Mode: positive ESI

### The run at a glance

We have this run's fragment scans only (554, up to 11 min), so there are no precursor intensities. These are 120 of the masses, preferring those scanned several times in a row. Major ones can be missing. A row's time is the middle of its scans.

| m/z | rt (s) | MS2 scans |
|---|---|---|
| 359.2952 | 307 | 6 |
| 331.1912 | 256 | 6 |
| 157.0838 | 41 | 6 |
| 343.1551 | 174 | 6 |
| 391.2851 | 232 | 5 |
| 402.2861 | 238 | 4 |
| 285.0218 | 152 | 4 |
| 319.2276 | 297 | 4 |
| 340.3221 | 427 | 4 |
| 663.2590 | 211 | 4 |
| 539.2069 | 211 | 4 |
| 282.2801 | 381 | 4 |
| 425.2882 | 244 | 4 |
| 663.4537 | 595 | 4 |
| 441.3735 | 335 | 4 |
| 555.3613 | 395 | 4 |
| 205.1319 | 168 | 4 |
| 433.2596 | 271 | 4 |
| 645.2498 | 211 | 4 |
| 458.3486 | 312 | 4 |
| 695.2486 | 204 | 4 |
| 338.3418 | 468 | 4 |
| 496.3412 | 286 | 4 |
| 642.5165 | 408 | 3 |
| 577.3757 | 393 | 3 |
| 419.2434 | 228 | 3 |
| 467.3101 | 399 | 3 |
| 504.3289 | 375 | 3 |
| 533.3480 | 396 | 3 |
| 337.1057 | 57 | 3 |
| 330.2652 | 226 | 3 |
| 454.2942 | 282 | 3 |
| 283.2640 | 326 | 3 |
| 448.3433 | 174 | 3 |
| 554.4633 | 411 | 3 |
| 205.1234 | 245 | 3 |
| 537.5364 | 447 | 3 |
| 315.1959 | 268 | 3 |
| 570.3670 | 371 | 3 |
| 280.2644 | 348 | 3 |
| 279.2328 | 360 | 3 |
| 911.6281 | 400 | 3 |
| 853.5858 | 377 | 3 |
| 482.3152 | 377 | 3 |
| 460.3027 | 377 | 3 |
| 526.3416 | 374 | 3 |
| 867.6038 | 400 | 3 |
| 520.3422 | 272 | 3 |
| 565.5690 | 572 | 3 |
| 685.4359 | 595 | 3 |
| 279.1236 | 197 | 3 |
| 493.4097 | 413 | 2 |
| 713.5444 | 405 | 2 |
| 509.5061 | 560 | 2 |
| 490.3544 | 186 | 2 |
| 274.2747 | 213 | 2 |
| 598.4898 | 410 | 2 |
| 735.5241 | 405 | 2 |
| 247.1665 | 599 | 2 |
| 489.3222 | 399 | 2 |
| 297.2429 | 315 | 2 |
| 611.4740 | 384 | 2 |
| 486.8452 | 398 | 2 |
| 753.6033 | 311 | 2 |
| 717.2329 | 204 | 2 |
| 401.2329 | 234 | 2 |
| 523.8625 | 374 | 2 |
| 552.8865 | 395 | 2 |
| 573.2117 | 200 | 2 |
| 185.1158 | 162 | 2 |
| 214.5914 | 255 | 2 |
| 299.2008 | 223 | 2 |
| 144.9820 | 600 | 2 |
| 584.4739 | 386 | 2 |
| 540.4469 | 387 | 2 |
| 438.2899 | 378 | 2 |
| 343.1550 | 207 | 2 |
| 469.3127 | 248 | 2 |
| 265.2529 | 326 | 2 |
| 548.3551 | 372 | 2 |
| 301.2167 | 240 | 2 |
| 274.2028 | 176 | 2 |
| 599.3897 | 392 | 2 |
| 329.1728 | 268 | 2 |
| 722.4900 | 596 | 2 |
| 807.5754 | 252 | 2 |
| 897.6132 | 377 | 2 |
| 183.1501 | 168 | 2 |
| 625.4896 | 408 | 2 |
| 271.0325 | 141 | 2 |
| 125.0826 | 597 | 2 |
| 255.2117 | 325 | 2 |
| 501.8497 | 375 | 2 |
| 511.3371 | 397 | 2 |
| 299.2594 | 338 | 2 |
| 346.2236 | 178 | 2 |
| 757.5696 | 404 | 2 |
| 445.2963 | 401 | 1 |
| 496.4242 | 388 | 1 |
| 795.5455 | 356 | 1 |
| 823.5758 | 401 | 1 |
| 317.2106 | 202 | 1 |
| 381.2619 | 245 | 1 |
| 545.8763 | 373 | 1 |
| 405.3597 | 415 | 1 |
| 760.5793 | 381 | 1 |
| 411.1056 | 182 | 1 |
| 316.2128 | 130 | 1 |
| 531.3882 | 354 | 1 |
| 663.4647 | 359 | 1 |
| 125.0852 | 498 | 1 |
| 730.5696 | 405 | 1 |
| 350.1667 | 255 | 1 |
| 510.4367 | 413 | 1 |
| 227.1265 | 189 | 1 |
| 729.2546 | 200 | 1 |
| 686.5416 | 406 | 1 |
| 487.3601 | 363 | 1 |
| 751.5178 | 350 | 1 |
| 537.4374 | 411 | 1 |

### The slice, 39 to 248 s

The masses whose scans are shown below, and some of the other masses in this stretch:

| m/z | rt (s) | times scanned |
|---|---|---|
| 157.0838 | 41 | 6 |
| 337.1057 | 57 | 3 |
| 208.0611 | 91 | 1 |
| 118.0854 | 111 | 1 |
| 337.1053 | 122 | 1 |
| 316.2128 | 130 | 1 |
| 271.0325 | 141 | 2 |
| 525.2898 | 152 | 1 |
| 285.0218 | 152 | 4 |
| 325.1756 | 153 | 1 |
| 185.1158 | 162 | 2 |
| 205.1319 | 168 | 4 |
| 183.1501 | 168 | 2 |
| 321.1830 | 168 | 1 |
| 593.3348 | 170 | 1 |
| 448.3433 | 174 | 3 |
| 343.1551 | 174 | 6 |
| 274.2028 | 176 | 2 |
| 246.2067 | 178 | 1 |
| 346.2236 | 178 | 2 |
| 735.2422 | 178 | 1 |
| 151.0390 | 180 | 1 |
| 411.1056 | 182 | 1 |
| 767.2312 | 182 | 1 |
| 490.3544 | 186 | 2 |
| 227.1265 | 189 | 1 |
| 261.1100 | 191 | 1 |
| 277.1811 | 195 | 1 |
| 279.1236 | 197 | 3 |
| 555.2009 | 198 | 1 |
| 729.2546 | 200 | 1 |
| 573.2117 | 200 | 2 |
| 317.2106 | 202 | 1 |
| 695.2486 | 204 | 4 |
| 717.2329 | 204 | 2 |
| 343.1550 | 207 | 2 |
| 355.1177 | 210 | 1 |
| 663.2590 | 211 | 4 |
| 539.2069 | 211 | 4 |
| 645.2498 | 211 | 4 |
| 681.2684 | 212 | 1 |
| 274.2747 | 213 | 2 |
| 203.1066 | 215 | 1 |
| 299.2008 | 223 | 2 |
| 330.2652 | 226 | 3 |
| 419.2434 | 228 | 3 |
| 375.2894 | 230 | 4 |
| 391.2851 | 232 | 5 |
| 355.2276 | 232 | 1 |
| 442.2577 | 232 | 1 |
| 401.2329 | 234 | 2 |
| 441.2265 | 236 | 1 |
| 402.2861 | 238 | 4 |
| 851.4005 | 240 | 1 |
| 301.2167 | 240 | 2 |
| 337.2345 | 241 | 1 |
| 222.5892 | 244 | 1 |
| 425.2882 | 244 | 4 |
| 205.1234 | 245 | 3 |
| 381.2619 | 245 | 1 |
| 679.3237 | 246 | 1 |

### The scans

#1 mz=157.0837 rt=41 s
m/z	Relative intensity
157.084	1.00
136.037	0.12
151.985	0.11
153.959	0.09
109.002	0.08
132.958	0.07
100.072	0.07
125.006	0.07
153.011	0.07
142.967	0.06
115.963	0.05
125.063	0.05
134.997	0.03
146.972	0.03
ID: Ion formula probably C6H14NaO3+. Another ion of the same compound would help confirm this.

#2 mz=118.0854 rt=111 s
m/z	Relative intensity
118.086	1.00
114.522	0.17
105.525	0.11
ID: Ion formula probably C5H12NO2+. This scan alone may not settle the call.

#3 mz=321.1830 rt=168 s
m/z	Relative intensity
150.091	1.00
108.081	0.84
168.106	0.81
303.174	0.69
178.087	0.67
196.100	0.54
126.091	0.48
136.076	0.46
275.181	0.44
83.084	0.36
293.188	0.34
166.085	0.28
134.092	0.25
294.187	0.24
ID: Losses from the precursor: CO to 293.188. Fragments with one fitting formula: 108.081 C7H10N+. No formula scored well. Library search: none.

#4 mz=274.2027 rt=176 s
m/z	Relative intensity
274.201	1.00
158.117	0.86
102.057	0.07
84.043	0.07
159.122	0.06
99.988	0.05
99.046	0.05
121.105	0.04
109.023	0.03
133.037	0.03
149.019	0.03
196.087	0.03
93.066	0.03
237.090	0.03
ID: Ion formula probably C14H28NO4+. This scan alone may not settle the call.
Peaks: 158.117 = C8H16NO2+; 274.201 = precursor

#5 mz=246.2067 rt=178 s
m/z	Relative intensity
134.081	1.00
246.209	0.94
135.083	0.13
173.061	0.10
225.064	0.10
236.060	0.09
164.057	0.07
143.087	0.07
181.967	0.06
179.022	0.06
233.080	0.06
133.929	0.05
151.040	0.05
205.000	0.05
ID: Fragments with one fitting formula: 134.081 C5H12NO3+. No formula scored well. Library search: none.

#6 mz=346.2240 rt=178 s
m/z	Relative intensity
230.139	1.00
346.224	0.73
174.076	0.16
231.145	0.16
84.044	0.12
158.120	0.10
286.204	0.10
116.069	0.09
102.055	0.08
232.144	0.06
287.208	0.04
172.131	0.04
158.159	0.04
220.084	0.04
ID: Losses from the precursor: C2H4O2 to 286.204. Fragments with one fitting formula: 102.055 C4H8NO2+. Candidate ion formulas, none certain: C17H32NO6+, score 0.18. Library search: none.

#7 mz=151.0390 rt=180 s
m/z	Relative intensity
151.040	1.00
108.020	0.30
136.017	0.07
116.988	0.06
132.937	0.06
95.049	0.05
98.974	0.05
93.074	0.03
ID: Likely formula C8H6O3 ([M+H]+, ion C8H7O3+).
Structure candidates for C8H6O3 [M+H]+, most likely first: 4-methoxy-1,3-benzodioxole, COC1=C2OCOC2=C=C=C1: 21%; 2-methoxy-6-oxabicyclo[3.2.1]octa-1,3,5(8)-trien-7-one, COc1ccc2cc1C(=O)O2: 15%; Cc1c(O)cc2c(c1C=O)O2: 12%; 5-methoxy-2-oxabicyclo[2.2.2]octa-1(6),4,7-trien-3-one, COc1cc2ccc1c(=O)o2: 5%; none of these: 47%
Peaks: 95.049 = C6H7O+ (loss of C2O2); 108.020 = C6H4O2+•; 151.040 = precursor

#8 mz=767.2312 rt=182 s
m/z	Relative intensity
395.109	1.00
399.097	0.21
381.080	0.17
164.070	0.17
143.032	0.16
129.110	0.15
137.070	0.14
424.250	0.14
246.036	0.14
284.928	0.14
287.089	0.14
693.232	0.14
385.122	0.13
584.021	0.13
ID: Ion formula probably C40H40NaO14+.
Peaks: 143.032 = C4H8NaO4+; 287.089 = C14H16NaO5+; 399.097 = C26H16NaO3+; 693.232 = C38H38NaO11+ (loss of C2H2O3)

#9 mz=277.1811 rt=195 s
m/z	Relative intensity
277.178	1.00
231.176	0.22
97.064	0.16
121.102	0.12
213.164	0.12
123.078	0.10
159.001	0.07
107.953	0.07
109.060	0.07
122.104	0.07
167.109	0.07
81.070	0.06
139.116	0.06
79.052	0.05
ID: Ion formula probably C17H25O3+.

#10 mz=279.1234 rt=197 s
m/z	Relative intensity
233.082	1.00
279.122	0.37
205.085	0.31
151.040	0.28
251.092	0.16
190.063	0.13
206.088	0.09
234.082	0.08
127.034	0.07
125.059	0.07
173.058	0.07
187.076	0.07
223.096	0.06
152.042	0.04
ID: Likely formula C15H18O5 ([M+H]+, ion C15H19O5+).
Peaks: 125.059 = C7H9O2+; 151.040 = C8H7O3+; 187.076 = C12H11O2+ (loss of C3H8O3); 190.063 = C11H10O3+•; 205.085 = C12H13O3+ (loss of C3H6O2); 223.096 = C12H15O4+ (loss of C3H4O); 233.082 = C13H13O4+ (loss of C2H6O); 251.092 = C13H15O5+ (loss of C2H4); 279.122 = precursor

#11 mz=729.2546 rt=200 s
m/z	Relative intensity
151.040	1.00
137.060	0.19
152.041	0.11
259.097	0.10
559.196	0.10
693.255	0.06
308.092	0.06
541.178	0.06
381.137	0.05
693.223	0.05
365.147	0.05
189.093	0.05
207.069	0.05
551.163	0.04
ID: Composition C40H41O13+; not identified further. This scan alone may not settle the call.

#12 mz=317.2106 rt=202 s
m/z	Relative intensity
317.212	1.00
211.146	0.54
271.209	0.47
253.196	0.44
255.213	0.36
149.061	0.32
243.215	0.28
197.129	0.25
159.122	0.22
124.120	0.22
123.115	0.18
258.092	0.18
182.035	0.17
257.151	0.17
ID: Composition C20H29O3+; not identified further. This scan alone may not settle the call. Some main peaks are unassigned, so the spectrum may be mixed.

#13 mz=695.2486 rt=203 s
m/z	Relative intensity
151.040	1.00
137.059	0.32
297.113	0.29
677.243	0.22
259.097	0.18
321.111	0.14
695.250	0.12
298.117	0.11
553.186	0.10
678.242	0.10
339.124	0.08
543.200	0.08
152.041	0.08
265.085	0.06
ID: Composition C40H39O11+; not identified further.
Peaks: 137.059 = C8H9O2+; 151.040 = C8H7O3+; 259.097 = C15H15O4+; 265.085 = C17H13O3+; 297.113 = C18H17O4+; 321.111 = C20H17O4+; 339.124 = C20H19O5+; 543.200 = C32H31O8+; 553.186 = C33H29O8+; 678.242 = C40H38O10+•; 695.250 = precursor

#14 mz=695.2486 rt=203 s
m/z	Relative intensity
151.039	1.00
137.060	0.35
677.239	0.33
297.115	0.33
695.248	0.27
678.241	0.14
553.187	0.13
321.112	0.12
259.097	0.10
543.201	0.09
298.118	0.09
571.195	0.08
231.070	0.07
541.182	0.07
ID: Composition C40H39O11+; not identified further.
Peaks: 137.060 = C8H9O2+; 151.039 = C8H7O3+; 231.070 = C6H15O9+; 259.097 = C15H15O4+; 321.112 = C20H17O4+; 543.201 = C32H31O8+; 553.187 = C33H29O8+; 571.195 = C33H31O9+; 677.239 = C40H37O10+ (loss of H2O); 695.248 = precursor

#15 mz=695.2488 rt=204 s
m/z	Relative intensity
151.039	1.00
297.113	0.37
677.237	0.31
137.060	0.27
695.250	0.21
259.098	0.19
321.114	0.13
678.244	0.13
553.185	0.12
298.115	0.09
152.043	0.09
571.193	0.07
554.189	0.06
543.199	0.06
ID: Composition C40H39O11+; not identified further.
Peaks: 137.060 = C8H9O2+; 151.039 = C8H7O3+; 259.098 = C15H15O4+; 297.113 = C18H17O4+; 321.114 = C20H17O4+; 553.185 = C33H29O8+; 571.193 = C33H31O9+; 677.237 = C40H37O10+ (loss of H2O); 678.244 = C40H38O10+•; 695.250 = precursor

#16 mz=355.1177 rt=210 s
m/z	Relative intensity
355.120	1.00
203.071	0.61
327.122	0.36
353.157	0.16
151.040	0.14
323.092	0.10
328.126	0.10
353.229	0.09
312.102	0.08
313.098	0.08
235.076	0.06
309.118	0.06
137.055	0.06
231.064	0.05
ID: Likely formula C20H18O6 ([M+H]+, ion C20H19O6+).
Peaks: 203.071 = C12H11O3+; 231.064 = C13H11O4+; 235.076 = C16H11O2+; 323.092 = C19H15O5+ (loss of CH4O); 327.122 = C19H19O5+ (loss of CO); 355.120 = precursor

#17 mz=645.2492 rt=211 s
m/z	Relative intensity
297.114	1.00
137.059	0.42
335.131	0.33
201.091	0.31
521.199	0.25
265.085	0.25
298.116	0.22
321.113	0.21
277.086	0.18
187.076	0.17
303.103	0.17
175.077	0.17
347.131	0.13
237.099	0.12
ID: Candidate ion formulas, none certain: C28H41N2O15+, score 0.08. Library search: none.

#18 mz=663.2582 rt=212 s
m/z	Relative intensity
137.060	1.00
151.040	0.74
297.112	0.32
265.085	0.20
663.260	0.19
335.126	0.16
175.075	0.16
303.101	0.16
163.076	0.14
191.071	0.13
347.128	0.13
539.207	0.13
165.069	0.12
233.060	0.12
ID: Ion formula probably C40H39O9+.
Peaks: 137.060 = C8H9O2+; 151.040 = C8H7O3+; 163.076 = C10H11O2+; 165.069 = C13H9+; 175.075 = C11H11O2+; 191.071 = C11H11O3+; 233.060 = C16H9O2+; 265.085 = C17H13O3+; 297.112 = C18H17O4+; 303.101 = C20H15O3+; 335.126 = C21H19O4+; 347.128 = C22H19O4+; 539.207 = C33H31O7+; 663.260 = precursor

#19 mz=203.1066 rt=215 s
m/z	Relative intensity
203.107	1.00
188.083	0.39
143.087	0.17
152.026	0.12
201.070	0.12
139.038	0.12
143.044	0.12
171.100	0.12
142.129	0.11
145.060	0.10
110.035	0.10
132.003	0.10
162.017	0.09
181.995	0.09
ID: Likely formula C13H14O2 ([M+H]+, ion C13H15O2+).

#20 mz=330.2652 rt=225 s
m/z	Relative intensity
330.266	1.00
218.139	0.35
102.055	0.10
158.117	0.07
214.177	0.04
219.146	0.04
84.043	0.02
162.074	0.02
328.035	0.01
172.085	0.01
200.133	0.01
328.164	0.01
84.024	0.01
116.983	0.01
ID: Ion formula probably C18H36NO4+. This scan alone may not settle the call.
Peaks: 102.055 = C4H8NO2+; 158.117 = C8H16NO2+; 218.139 = C10H20NO4+; 330.266 = precursor

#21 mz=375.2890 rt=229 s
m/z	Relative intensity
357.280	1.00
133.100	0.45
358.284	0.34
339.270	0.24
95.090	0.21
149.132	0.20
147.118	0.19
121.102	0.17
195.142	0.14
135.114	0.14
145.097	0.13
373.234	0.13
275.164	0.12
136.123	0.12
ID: Composition C24H39O3+; not identified further. Likely class: Steroids and steroid derivatives.
Peaks: 121.102 = C9H13+; 149.132 = C11H17+; 275.164 = C17H23O3+; 339.270 = C24H35O+ (loss of 2 H2O); 357.280 = C24H37O2+ (loss of H2O)

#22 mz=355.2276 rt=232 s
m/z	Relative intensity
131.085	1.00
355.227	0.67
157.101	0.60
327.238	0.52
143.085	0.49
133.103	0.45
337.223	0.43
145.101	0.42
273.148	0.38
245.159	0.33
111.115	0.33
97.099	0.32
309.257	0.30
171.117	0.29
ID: Ion formula probably C23H31O3+. This scan alone may not settle the call.

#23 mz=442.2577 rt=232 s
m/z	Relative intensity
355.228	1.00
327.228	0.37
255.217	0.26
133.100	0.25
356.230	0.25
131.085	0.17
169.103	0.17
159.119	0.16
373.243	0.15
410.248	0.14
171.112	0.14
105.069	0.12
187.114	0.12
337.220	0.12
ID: Fragments with one fitting formula: 131.085 C10H11+, 105.069 C8H9+. No formula scored well. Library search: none.

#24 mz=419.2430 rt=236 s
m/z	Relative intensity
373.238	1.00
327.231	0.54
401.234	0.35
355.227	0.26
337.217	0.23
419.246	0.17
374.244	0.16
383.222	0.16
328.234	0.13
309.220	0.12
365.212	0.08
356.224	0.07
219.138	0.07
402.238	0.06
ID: Likely formula C24H34O6 ([M+H]+, ion C24H35O6+).
Structure candidates for C24H34O6 [M+H]+, most likely first: CC(C)C1=CC23CCC4C(C)(C(=O)O)CCCC4(C)C2CC1C(C(=O)O)C3C(=O)O: 49%; CC(C)C1=CC23CCC4C(C)(C(=O)O)CCCC4(C)C2CC1C(OC=O)C3C(=O)O: 17%; O=C(O)C1(CCCCCc2ccc(CCCCCC3(C(=O)O)CC3)c(O)c2O)CC1: 5%; none of these: 29%
Peaks: 219.138 = C14H19O2+; 309.220 = C22H29O+; 327.231 = C22H31O2+ (loss of C2H4O4); 337.217 = C23H29O2+; 355.227 = C23H31O3+ (loss of CH2O2 + H2O); 365.212 = C24H29O3+ (loss of 3 H2O); 373.238 = C23H33O4+ (loss of CH2O2); 374.244 = C23H34O4+•; 383.222 = C24H31O4+ (loss of 2 H2O); 401.234 = C24H33O5+ (loss of H2O); 419.246 = precursor

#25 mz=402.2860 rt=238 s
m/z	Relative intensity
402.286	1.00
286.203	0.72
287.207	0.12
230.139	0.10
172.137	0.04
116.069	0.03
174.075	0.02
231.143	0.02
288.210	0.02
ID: Tentatively butyl 3-[bis(3-butoxy-3-oxopropyl)amino]propanoate, CCCCOC(=O)CCN(CCC(=O)OCCCC)CCC(=O)OCCCC (C21H39NO6, [M+H]+).
Structure candidates for C21H39NO6 [M+H]+, most likely first: butyl 3-[bis(3-butoxy-3-oxopropyl)amino]propanoate, CCCCOC(=O)CCN(CCC(=O)OCCCC)CCC(=O)OCCCC: 54%; CC(C)COC(=O)CCN(CCC(=O)OCC(C)C)CCC(=O)OCC(C)C: 9%; none of these: 37%
Peaks: 230.139 = C11H20NO4+; 286.203 = C15H28NO4+; 402.286 = precursor

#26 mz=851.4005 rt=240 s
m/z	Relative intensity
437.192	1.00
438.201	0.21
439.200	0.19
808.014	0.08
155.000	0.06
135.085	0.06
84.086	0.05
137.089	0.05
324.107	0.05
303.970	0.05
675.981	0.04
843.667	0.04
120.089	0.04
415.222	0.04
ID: Ion formula probably C48H60NaO12+. This scan alone may not settle the call.
Peaks: 415.222 = C26H32NaO3+

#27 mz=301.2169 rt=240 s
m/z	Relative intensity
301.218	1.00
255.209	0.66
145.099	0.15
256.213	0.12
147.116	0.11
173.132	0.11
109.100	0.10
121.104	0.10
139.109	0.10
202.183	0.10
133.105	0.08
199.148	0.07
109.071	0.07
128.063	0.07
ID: Composition C20H29O2+; not identified further.

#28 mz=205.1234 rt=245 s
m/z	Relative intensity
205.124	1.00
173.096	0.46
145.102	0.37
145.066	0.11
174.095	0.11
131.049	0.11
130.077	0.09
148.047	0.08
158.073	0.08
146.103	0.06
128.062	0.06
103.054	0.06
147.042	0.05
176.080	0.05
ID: Losses from the precursor: CH4O to 173.096, C2H4O2 to 145.102. Candidate ion formulas, none certain: C13H17O2+, score 0.59. Under C13H17O2+: fragment formulas: 173.096 C12H13O+, 145.102 C11H13+, 131.049 C9H7O+, 103.054 C8H7+. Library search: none.

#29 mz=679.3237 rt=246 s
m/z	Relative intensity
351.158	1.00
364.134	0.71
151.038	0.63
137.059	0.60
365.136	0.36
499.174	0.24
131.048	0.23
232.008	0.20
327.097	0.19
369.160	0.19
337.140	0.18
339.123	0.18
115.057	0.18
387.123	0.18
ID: Ion formula probably C40H48NaO8+. This scan alone may not settle the call.
Peaks: 131.048 = C9H7O+; 137.059 = C8H9O2+; 151.038 = C8H7O3+; 327.097 = C20H16NaO3+; 337.140 = C19H22NaO4+; 339.123 = C20H19O5+

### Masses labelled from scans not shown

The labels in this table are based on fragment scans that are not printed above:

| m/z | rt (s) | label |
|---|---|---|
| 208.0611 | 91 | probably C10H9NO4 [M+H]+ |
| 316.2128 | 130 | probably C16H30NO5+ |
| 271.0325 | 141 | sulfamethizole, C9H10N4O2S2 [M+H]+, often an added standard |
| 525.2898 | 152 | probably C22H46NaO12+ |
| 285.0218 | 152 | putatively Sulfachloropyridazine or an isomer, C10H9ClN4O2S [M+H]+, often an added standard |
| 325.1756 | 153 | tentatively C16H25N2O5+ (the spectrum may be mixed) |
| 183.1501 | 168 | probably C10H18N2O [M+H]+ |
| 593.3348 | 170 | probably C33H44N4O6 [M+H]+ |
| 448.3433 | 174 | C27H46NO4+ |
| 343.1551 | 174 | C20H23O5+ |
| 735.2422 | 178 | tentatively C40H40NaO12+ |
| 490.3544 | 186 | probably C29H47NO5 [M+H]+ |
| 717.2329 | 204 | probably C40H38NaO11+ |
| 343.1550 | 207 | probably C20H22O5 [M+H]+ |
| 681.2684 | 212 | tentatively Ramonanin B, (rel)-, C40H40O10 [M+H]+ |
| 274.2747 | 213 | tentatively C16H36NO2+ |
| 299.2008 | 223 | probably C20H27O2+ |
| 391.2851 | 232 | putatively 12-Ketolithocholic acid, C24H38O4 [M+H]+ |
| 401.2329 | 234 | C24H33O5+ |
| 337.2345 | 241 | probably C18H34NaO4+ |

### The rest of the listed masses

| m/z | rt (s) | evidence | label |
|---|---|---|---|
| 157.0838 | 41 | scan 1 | tentatively C6H14NaO3+ |
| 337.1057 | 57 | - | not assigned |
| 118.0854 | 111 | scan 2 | tentatively C5H12NO2+ |
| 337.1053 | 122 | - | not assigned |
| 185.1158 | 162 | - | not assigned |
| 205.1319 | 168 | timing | probably [M+Na]+ of the molecule that gives 183.1501 (C10H18N2O) |
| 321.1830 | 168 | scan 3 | not assigned |
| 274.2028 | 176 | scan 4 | tentatively C14H28NO4+ |
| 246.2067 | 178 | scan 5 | not assigned |
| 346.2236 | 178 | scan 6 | not assigned |
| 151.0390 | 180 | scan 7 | probably C8H6O3 [M+H]+ |
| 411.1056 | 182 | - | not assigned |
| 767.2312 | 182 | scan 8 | tentatively C40H40NaO14+ |
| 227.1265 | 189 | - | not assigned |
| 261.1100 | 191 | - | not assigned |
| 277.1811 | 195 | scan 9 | tentatively C17H25O3+ |
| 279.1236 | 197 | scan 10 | probably C15H18O5 [M+H]+ |
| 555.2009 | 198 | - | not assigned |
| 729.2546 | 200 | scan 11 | probably C40H41O13+ |
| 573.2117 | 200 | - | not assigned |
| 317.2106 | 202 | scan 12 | probably C20H29O3+ (the spectrum may be mixed) |
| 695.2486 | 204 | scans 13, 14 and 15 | C40H39O11+ |
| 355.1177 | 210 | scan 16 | probably C20H18O6 [M+H]+ |
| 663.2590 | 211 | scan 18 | tentatively C40H39O9+ |
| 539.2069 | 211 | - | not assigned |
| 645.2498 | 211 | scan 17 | not assigned |
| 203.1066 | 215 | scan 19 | probably C13H14O2 [M+H]+ |
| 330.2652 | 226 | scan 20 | tentatively C18H36NO4+ |
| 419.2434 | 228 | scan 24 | probably C24H34O6 [M+H]+ |
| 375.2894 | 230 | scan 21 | C24H39O3+ |
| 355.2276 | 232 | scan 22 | tentatively C23H31O3+ |
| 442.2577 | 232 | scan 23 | not assigned |
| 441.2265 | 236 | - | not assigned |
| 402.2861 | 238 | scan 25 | tentatively butyl 3-[bis(3-butoxy-3-oxopropyl)amino]propanoate, C21H39NO6 [M+H]+, usually a lab contaminant |
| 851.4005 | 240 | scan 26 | tentatively C48H60NaO12+ |
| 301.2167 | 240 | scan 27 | probably C20H29O2+ |
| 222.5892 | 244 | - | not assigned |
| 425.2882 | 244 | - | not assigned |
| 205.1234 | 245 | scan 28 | not assigned |
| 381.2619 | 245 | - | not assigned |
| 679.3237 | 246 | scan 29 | tentatively C40H48NaO8+ |

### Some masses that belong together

- At 168 s, 2 masses probably come from one molecule, C10H18N2O: 183.1501 [M+H]+ and 205.1319 [M+Na]+.